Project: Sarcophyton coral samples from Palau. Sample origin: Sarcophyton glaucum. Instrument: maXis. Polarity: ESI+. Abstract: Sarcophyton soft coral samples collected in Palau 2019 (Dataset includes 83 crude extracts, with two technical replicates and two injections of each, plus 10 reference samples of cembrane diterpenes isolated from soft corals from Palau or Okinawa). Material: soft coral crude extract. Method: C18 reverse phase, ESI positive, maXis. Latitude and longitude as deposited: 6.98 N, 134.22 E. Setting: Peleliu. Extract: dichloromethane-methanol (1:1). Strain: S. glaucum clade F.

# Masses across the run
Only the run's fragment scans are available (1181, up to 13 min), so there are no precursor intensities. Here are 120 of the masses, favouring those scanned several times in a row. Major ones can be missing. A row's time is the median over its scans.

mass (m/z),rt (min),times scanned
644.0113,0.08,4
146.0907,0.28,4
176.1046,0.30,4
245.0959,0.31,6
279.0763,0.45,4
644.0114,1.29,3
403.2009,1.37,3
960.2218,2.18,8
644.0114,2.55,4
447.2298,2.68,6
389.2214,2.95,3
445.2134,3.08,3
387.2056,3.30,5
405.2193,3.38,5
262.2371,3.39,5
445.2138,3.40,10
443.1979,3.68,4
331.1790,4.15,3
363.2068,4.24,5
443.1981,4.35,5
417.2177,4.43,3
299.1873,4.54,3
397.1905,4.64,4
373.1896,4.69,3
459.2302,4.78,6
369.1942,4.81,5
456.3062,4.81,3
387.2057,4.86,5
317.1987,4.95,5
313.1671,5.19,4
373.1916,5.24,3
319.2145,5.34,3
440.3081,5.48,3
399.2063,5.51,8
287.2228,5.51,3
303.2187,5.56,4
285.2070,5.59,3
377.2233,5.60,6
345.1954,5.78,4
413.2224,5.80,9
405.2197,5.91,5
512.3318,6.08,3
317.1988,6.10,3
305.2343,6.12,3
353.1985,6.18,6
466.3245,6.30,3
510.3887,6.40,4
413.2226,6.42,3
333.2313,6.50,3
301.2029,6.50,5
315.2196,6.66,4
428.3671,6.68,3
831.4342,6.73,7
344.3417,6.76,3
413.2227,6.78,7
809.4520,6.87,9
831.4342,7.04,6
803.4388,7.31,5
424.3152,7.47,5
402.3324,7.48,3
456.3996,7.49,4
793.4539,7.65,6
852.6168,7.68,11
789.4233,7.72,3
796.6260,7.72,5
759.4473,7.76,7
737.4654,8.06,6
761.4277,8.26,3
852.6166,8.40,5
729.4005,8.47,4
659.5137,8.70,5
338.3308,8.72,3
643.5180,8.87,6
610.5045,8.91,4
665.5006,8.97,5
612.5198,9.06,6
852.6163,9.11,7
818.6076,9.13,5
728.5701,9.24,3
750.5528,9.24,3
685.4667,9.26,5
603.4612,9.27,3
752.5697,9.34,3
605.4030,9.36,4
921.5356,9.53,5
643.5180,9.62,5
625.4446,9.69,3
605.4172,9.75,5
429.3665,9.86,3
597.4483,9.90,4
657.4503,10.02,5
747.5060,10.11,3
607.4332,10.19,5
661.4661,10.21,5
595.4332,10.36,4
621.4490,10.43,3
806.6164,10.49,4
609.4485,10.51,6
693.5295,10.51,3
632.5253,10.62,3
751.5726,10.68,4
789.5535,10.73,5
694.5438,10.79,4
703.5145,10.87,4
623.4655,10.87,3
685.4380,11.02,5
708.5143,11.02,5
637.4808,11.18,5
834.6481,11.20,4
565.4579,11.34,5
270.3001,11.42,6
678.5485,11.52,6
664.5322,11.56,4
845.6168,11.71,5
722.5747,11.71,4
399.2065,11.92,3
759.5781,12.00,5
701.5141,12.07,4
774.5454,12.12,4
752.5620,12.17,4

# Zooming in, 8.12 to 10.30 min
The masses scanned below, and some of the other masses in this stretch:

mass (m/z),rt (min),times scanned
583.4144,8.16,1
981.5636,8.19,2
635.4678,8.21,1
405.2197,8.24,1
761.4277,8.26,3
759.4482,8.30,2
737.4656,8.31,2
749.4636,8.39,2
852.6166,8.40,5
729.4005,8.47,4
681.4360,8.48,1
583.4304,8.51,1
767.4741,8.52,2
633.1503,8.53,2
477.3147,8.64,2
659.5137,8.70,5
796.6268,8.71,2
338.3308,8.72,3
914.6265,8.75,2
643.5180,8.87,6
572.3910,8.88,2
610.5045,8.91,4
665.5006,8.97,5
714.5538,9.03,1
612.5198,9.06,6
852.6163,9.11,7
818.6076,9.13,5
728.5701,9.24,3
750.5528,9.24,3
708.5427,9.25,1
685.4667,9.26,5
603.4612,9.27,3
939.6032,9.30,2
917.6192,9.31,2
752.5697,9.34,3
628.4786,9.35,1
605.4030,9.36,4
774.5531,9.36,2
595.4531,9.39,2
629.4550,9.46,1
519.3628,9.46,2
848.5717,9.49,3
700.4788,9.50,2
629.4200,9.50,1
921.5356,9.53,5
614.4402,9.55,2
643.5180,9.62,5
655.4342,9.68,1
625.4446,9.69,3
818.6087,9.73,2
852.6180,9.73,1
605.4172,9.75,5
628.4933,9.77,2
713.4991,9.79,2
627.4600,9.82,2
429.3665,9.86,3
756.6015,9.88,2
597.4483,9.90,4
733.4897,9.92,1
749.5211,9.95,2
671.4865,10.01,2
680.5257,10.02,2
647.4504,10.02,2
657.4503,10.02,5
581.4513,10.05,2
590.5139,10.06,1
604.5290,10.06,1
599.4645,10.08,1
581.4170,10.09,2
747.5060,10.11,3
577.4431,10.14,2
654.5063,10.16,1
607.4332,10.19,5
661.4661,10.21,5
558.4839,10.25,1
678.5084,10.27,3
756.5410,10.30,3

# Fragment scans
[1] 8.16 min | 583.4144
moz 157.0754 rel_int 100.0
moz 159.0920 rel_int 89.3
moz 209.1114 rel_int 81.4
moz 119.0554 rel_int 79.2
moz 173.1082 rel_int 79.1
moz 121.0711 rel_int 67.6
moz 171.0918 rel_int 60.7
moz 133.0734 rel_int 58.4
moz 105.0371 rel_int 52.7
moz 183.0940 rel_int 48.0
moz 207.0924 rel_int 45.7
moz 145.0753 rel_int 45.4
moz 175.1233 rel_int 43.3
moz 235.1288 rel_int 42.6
By mass alone: 171.0918 C11H11N2+, 159.0920 C10H11N2+. Often a marker: 159.0920 (tryptophan immonium); isomers are possible.

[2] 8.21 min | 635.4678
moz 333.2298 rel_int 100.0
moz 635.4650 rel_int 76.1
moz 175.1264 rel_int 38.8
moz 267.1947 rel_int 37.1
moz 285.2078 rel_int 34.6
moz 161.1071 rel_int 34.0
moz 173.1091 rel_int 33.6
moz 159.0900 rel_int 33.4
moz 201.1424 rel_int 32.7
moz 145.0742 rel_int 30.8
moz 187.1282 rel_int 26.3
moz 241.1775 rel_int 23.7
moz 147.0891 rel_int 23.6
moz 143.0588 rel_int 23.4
By mass alone: 161.1071 C10H13N2+.

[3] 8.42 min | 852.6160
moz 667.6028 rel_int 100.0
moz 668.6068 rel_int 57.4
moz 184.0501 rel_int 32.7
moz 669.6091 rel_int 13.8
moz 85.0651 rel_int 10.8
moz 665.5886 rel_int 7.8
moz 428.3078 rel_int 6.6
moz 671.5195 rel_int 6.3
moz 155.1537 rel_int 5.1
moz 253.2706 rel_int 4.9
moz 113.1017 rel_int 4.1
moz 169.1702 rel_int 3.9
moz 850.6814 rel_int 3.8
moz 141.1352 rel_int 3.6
Ion formula probably C48H87NO9P+. Estimated probability 0.52.
Peak assignments: 85.0651: C5H9O+; 665.5886: C45H77O3+; 667.6028: C45H79O3+

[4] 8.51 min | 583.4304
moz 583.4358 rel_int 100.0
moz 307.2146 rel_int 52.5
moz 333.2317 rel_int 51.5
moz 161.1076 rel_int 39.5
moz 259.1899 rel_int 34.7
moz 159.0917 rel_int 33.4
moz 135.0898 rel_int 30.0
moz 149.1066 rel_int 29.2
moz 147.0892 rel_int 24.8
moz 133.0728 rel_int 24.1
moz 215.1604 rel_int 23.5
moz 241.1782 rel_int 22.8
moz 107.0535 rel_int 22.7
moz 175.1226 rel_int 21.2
By mass alone: 161.1076 C10H13N2+, 159.0917 C10H11N2+. Often a marker: 159.0917 (tryptophan immonium); isomers are possible.

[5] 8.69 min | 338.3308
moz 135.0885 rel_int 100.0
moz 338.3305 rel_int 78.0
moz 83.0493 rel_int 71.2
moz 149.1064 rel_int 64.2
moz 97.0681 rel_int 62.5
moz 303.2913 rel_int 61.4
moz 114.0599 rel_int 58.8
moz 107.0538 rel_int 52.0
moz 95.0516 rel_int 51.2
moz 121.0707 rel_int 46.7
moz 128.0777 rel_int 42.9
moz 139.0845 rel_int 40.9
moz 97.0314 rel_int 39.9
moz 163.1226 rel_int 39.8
By mass alone: 83.0493 C5H7O+.

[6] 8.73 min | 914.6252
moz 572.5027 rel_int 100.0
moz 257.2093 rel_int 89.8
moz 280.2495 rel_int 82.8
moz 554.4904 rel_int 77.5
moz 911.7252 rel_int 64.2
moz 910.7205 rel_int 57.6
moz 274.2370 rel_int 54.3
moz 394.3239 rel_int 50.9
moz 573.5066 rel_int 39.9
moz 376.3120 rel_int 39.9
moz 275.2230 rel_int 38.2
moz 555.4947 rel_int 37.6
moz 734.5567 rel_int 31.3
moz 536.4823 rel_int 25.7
Unknown.

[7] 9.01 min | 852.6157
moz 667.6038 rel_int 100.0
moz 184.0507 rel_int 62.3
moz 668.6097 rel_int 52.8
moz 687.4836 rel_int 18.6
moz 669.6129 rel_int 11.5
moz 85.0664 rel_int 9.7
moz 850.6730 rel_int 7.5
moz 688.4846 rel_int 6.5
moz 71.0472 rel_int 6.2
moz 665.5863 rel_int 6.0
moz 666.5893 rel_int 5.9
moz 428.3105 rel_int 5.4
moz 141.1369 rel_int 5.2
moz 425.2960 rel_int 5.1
Ion formula probably C48H87NO9P+. Estimated probability 0.52.
Peak assignments: 667.6038: C45H79O3+; 668.6097: C41H83NO3P+

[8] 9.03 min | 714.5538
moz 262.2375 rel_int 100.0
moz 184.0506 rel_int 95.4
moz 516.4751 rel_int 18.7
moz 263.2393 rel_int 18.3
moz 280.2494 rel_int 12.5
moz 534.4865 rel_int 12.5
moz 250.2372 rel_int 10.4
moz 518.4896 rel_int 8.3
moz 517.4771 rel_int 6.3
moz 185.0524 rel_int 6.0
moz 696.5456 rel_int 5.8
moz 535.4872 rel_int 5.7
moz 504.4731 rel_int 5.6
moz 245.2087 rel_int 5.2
Probably HexCer 34:2;O3, C40H75NO9, as [M+H]+.

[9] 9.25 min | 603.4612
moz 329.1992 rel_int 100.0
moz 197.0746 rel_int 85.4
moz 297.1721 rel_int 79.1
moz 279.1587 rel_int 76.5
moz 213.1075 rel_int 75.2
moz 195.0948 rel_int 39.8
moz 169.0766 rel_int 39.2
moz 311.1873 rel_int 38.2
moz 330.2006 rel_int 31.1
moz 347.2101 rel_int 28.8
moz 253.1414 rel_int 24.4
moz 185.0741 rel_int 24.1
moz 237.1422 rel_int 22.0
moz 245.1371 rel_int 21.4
By mass alone: 169.0766 C11H9N2+.

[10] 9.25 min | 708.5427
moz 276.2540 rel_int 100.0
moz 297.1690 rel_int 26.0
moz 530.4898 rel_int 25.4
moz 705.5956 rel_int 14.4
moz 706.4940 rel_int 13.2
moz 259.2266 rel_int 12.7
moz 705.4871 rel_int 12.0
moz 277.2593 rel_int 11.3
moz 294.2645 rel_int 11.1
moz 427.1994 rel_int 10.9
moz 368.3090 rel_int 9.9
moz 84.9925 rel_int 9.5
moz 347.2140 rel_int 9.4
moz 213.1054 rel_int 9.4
A weak lead: HexCer 35:3;O3, C41H75NO9, [M+H-H2O]+. Estimated probability 0.58.
Peak assignments: 84.9925: C3HO3+; 259.2266: C15H31O3+; 276.2540: C15H34NO3+; 297.1690: C16H25O5+

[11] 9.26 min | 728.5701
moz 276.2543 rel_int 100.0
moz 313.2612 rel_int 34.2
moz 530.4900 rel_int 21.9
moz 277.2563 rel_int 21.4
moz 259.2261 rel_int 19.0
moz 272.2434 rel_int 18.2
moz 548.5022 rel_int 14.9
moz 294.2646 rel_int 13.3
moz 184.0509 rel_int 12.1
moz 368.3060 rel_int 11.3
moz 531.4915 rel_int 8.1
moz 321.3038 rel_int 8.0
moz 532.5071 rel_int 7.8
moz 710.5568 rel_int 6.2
Probably HexCer 35:2;O3, C41H77NO9, as [M+H]+. Estimated probability 0.78.
Peak assignments: 184.0509: C12H8O2+•; 259.2261: C15H31O3+; 276.2543: C15H34NO3+; 532.5071: C35H66NO2+; 548.5022: C35H66NO3+; 710.5568: C41H76NO8+ (loss of H2O)

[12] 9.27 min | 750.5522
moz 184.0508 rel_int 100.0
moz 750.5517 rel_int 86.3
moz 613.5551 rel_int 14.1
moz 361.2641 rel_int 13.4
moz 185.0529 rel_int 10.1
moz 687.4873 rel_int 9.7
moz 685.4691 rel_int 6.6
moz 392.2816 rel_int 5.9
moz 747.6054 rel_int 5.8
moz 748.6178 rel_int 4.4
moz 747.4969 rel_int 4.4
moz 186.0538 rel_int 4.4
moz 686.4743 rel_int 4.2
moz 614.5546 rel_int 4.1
Appears at about the same time as scan 11, and together they fit one molecule, C41H77NO9, as [M+H]+ there and [M+Na]+ here. That would make the ion C41H77NNaO9+.

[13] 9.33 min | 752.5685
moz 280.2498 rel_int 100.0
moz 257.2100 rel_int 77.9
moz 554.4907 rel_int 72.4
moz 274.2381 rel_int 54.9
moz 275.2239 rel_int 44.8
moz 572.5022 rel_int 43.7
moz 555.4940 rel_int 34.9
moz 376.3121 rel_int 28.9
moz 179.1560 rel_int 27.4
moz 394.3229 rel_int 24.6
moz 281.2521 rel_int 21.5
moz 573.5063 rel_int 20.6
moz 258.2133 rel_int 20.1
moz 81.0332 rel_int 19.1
Ion formula probably C43H78NO9+. Another ion of the same compound would help confirm this. Estimated probability 0.77.
Peak assignments: 81.0332: C5H5O+; 274.2381: C15H32NO3+; 275.2239: C18H29NO+•; 376.3121: C28H40+•; 394.3229: C28H42O+•; 572.5022: C37H66NO3+

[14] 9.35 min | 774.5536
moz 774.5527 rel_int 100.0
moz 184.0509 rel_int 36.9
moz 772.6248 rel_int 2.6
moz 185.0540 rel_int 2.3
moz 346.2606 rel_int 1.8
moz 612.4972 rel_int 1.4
Ion formula probably C43H77NNaO9+. A better scan would help confirm this.

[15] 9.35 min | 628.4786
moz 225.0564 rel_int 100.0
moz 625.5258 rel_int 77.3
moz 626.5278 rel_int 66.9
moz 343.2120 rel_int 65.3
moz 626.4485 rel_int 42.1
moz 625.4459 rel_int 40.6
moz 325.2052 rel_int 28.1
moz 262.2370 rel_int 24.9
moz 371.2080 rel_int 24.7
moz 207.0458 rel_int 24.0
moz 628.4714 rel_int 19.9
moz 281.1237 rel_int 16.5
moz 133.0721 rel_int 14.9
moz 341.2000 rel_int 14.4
Not annotated.

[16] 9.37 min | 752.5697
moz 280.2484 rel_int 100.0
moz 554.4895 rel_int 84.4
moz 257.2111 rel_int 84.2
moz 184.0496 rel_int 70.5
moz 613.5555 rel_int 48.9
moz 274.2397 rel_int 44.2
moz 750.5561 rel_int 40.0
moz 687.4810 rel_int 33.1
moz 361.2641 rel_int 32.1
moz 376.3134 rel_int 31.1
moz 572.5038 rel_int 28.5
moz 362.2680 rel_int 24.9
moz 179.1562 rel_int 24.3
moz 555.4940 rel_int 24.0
Ion formula probably C43H78NO9+.

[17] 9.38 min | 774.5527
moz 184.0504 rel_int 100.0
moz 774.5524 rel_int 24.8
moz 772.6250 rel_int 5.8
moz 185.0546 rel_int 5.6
Probably HexCer 37:4;O3, C43H77NO9, as [M+Na]+. A better scan would help confirm this. Estimated probability 0.76.
Peak assignments: 184.0504: C10H9NaO2+•; 774.5524: precursor

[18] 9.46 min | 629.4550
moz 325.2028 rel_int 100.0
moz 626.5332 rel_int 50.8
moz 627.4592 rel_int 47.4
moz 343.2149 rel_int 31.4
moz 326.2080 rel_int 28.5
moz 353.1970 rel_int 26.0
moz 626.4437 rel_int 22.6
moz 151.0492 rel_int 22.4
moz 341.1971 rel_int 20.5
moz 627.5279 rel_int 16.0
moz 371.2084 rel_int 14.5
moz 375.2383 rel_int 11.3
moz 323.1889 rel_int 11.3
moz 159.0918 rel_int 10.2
By mass alone: 159.0918 C10H11N2+.

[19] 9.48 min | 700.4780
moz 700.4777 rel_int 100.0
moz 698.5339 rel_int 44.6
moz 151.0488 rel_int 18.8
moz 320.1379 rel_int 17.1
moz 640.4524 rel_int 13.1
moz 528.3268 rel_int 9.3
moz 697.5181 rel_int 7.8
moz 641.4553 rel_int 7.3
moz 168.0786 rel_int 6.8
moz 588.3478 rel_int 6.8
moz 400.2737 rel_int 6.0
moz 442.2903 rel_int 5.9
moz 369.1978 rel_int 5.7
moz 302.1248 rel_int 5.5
Ion formula probably C41H66NO8+. A better scan would help confirm this.

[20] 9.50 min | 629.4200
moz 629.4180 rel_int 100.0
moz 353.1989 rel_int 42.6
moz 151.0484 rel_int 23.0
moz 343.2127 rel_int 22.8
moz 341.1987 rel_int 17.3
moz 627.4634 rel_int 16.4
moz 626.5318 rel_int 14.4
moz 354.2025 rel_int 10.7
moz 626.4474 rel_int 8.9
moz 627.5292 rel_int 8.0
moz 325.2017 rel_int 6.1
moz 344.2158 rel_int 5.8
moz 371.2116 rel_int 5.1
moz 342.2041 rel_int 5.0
No annotation.

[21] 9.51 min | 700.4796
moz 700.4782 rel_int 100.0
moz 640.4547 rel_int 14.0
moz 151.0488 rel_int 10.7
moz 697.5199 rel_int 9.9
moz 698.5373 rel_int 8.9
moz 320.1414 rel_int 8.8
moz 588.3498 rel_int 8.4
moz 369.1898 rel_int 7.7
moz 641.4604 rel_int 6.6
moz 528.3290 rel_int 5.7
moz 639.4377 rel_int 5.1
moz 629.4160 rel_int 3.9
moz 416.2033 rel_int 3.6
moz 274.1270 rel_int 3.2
Ion formula probably C41H66NO8+. A better scan would help confirm this.

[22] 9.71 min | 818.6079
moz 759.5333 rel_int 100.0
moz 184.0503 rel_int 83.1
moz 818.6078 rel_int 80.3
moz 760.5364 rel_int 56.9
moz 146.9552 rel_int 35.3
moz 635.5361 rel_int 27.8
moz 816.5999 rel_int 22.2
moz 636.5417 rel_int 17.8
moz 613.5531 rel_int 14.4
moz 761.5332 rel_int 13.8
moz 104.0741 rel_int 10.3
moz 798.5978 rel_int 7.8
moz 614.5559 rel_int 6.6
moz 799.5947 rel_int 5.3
Precursor loses C3H9N to 759.5333.

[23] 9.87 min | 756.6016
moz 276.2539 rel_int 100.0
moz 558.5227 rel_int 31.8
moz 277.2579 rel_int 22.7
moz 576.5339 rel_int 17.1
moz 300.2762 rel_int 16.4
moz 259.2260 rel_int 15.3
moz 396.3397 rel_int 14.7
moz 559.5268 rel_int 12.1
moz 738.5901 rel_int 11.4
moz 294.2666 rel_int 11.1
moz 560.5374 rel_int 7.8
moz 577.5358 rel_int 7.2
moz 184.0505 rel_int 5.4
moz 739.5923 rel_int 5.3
Ion formula probably C43H82NO9+. A better scan would help confirm this. Estimated probability 0.72.
Peak assignments: 259.2260: C15H31O3+; 276.2539: C15H34NO3+; 396.3397: C28H44O+•; 558.5227: C37H68NO2+; 576.5339: C37H70NO3+; 738.5901: C43H80NO8+ (loss of H2O)

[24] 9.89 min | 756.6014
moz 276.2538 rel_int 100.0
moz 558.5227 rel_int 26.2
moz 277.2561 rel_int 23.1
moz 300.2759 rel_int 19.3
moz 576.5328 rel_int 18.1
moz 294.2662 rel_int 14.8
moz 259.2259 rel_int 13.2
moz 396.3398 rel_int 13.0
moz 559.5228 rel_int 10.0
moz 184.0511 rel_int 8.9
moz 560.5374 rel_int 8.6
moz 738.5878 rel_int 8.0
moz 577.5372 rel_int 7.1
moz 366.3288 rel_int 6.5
Ion formula probably C43H82NO9+. A better scan would help confirm this. Estimated probability 0.73.
Peak assignments: 259.2259: C15H31O3+; 276.2538: C15H34NO3+; 396.3398: C28H44O+•; 558.5227: C37H68NO2+; 559.5228: C41H67+; 738.5878: C43H80NO8+ (loss of H2O)

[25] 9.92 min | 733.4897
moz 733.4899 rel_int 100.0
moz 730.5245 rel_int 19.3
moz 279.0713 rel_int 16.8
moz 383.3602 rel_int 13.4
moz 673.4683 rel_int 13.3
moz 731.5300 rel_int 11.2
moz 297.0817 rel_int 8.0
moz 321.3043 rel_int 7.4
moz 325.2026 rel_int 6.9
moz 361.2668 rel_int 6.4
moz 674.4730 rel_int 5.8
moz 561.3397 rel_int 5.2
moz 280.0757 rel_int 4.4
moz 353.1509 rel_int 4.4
Precursor loses C2H4O2 to 673.4683.

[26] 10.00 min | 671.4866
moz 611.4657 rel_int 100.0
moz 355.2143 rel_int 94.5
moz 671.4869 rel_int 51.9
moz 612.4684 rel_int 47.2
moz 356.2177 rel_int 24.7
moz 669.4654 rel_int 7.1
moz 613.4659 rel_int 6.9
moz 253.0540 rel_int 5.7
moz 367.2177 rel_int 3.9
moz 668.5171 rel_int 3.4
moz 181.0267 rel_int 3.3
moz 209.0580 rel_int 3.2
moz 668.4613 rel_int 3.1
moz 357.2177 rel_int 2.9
[M+Na]+ of C39H68O7; a weak lead is Uvaricin, CCCCCCCCCCC(OC(C)=O)C1CCC(C2CCC(C(O)CCCCCCCCCCCCC3=CC(C)OC3=O)O2)O1 or something close to it.

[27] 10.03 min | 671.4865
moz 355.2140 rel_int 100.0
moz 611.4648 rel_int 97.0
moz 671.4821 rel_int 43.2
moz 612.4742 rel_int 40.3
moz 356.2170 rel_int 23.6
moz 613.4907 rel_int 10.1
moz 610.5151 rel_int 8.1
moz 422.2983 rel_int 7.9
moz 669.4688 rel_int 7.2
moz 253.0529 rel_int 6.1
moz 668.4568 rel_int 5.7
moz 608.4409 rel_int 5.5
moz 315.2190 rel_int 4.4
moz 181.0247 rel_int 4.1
Ion formula probably C39H68NaO7+. Estimated probability 0.53.
Peak assignments: 611.4648: C37H64NaO5+ (loss of C2H4O2); 671.4821: precursor

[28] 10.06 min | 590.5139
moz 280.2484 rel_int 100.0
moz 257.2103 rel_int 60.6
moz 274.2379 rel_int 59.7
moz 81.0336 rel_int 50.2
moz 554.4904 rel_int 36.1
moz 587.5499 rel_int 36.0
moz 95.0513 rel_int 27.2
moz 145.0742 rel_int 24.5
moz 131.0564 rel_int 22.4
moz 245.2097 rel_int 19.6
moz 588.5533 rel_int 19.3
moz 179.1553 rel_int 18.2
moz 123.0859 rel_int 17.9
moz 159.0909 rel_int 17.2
Precursor loses 2 H2O to 554.4904. By mass alone: 81.0336 C5H5O+.

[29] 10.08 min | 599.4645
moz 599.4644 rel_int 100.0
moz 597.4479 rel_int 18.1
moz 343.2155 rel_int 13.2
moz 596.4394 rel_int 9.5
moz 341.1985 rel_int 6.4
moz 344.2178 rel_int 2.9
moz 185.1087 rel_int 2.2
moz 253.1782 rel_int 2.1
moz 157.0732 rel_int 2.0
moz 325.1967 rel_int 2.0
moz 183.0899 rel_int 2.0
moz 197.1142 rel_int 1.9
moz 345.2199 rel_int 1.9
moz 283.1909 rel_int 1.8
No confident match or formula.

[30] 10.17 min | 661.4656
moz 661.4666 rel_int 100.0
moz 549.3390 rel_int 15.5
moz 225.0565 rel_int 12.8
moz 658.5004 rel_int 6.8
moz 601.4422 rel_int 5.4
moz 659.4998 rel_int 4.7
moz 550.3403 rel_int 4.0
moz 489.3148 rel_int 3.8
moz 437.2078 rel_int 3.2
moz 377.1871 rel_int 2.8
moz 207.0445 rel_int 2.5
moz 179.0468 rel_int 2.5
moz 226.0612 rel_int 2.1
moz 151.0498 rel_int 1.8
Ion formula probably C37H66NaO8+.

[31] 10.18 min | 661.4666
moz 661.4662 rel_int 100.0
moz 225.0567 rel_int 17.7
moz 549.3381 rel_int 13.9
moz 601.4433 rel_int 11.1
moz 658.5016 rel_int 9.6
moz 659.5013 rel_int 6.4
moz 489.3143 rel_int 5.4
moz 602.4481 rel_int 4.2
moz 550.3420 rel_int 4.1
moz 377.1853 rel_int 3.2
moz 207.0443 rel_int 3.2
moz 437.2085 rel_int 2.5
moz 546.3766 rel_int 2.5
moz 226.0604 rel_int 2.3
Ion formula probably C37H66NaO8+.

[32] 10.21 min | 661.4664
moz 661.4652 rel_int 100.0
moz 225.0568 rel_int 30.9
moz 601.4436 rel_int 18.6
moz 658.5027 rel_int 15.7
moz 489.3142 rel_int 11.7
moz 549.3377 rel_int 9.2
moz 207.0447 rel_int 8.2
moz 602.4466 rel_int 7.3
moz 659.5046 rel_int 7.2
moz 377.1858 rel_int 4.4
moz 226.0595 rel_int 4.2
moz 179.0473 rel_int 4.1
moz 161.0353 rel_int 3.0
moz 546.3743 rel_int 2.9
Ion formula probably C37H66NaO8+.

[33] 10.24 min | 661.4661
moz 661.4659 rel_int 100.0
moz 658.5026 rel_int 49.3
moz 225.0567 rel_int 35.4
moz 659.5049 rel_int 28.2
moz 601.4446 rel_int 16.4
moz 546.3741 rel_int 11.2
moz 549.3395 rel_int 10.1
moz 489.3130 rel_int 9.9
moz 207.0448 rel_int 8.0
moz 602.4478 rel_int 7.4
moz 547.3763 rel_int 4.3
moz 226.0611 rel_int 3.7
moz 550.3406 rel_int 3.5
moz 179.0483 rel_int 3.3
Ion formula probably C37H66NaO8+.

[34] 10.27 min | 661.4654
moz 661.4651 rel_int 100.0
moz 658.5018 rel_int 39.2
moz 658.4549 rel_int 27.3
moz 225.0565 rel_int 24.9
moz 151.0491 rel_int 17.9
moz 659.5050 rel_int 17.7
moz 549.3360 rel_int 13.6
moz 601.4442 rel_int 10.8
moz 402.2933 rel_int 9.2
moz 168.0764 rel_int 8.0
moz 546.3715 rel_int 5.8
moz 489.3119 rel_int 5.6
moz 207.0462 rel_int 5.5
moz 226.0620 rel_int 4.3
Ion formula probably C37H66NaO8+. A better scan would help confirm this.

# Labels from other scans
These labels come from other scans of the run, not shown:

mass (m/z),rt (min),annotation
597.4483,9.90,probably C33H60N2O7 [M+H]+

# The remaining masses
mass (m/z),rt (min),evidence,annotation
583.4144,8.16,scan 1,unassigned
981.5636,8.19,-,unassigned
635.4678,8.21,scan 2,unassigned
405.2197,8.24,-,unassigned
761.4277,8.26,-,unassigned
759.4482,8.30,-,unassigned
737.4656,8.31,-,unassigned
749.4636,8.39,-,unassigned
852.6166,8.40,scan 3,tentatively C48H87NO9P+
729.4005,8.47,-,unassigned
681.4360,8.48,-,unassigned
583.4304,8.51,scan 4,unassigned
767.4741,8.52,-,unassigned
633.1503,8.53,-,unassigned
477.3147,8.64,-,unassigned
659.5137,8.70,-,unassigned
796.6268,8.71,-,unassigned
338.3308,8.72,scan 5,unassigned
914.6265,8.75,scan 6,unassigned
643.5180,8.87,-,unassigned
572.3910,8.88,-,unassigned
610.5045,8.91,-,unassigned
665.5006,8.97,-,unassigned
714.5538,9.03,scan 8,"likely HexCer 34:2;O3, C40H75NO9 [M+H]+"
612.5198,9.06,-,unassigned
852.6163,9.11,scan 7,tentatively C48H87NO9P+
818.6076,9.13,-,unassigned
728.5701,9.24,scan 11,"likely HexCer 35:2;O3, C41H77NO9 [M+H]+"
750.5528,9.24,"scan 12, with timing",probably [M+Na]+ of the molecule that gives 728.5701 (likely HexCer 35:2;O3)
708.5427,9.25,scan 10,"tentatively HexCer 35:3;O3, C41H75NO9 [M+H-H2O]+"
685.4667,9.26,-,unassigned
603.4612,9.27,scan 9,unassigned
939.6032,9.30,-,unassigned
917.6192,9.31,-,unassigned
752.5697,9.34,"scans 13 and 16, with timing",probably [M+H]+ of the molecule that gives 774.5531 (likely HexCer 37:4;O3)
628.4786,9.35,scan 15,unassigned
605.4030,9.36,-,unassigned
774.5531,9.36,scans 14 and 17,"likely HexCer 37:4;O3, C43H77NO9 [M+Na]+"
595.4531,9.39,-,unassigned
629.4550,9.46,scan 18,unassigned
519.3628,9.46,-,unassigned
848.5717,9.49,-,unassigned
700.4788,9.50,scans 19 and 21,tentatively C41H66NO8+
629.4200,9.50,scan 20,unassigned
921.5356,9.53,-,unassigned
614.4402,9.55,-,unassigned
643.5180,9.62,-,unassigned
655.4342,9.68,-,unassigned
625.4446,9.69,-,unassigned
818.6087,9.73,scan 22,unassigned
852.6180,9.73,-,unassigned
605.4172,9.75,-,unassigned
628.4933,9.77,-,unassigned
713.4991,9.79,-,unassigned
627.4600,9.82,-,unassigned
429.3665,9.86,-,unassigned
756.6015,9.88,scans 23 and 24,tentatively C43H82NO9+
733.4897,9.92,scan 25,unassigned
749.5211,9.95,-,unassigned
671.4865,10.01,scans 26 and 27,"tentatively Uvaricin or an isomer, C39H68O7 [M+Na]+"
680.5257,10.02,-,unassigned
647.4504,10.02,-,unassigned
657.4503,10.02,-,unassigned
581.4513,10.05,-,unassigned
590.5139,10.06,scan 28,unassigned
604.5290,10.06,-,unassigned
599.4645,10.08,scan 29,unassigned
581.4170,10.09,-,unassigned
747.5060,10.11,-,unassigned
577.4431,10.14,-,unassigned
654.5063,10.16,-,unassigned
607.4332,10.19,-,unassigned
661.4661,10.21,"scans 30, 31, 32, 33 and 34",tentatively C37H66NaO8+
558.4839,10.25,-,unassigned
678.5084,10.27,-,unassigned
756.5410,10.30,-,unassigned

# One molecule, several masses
- At 9.24 min, 2 masses probably come from one molecule, likely HexCer 35:2;O3 (C41H77NO9): 728.5701 [M+H]+ and 750.5528 [M+Na]+.
- At 9.36 min, 2 masses probably come from one molecule, likely HexCer 37:4;O3 (C43H77NO9): 774.5531 [M+Na]+ and 752.5697 [M+H]+.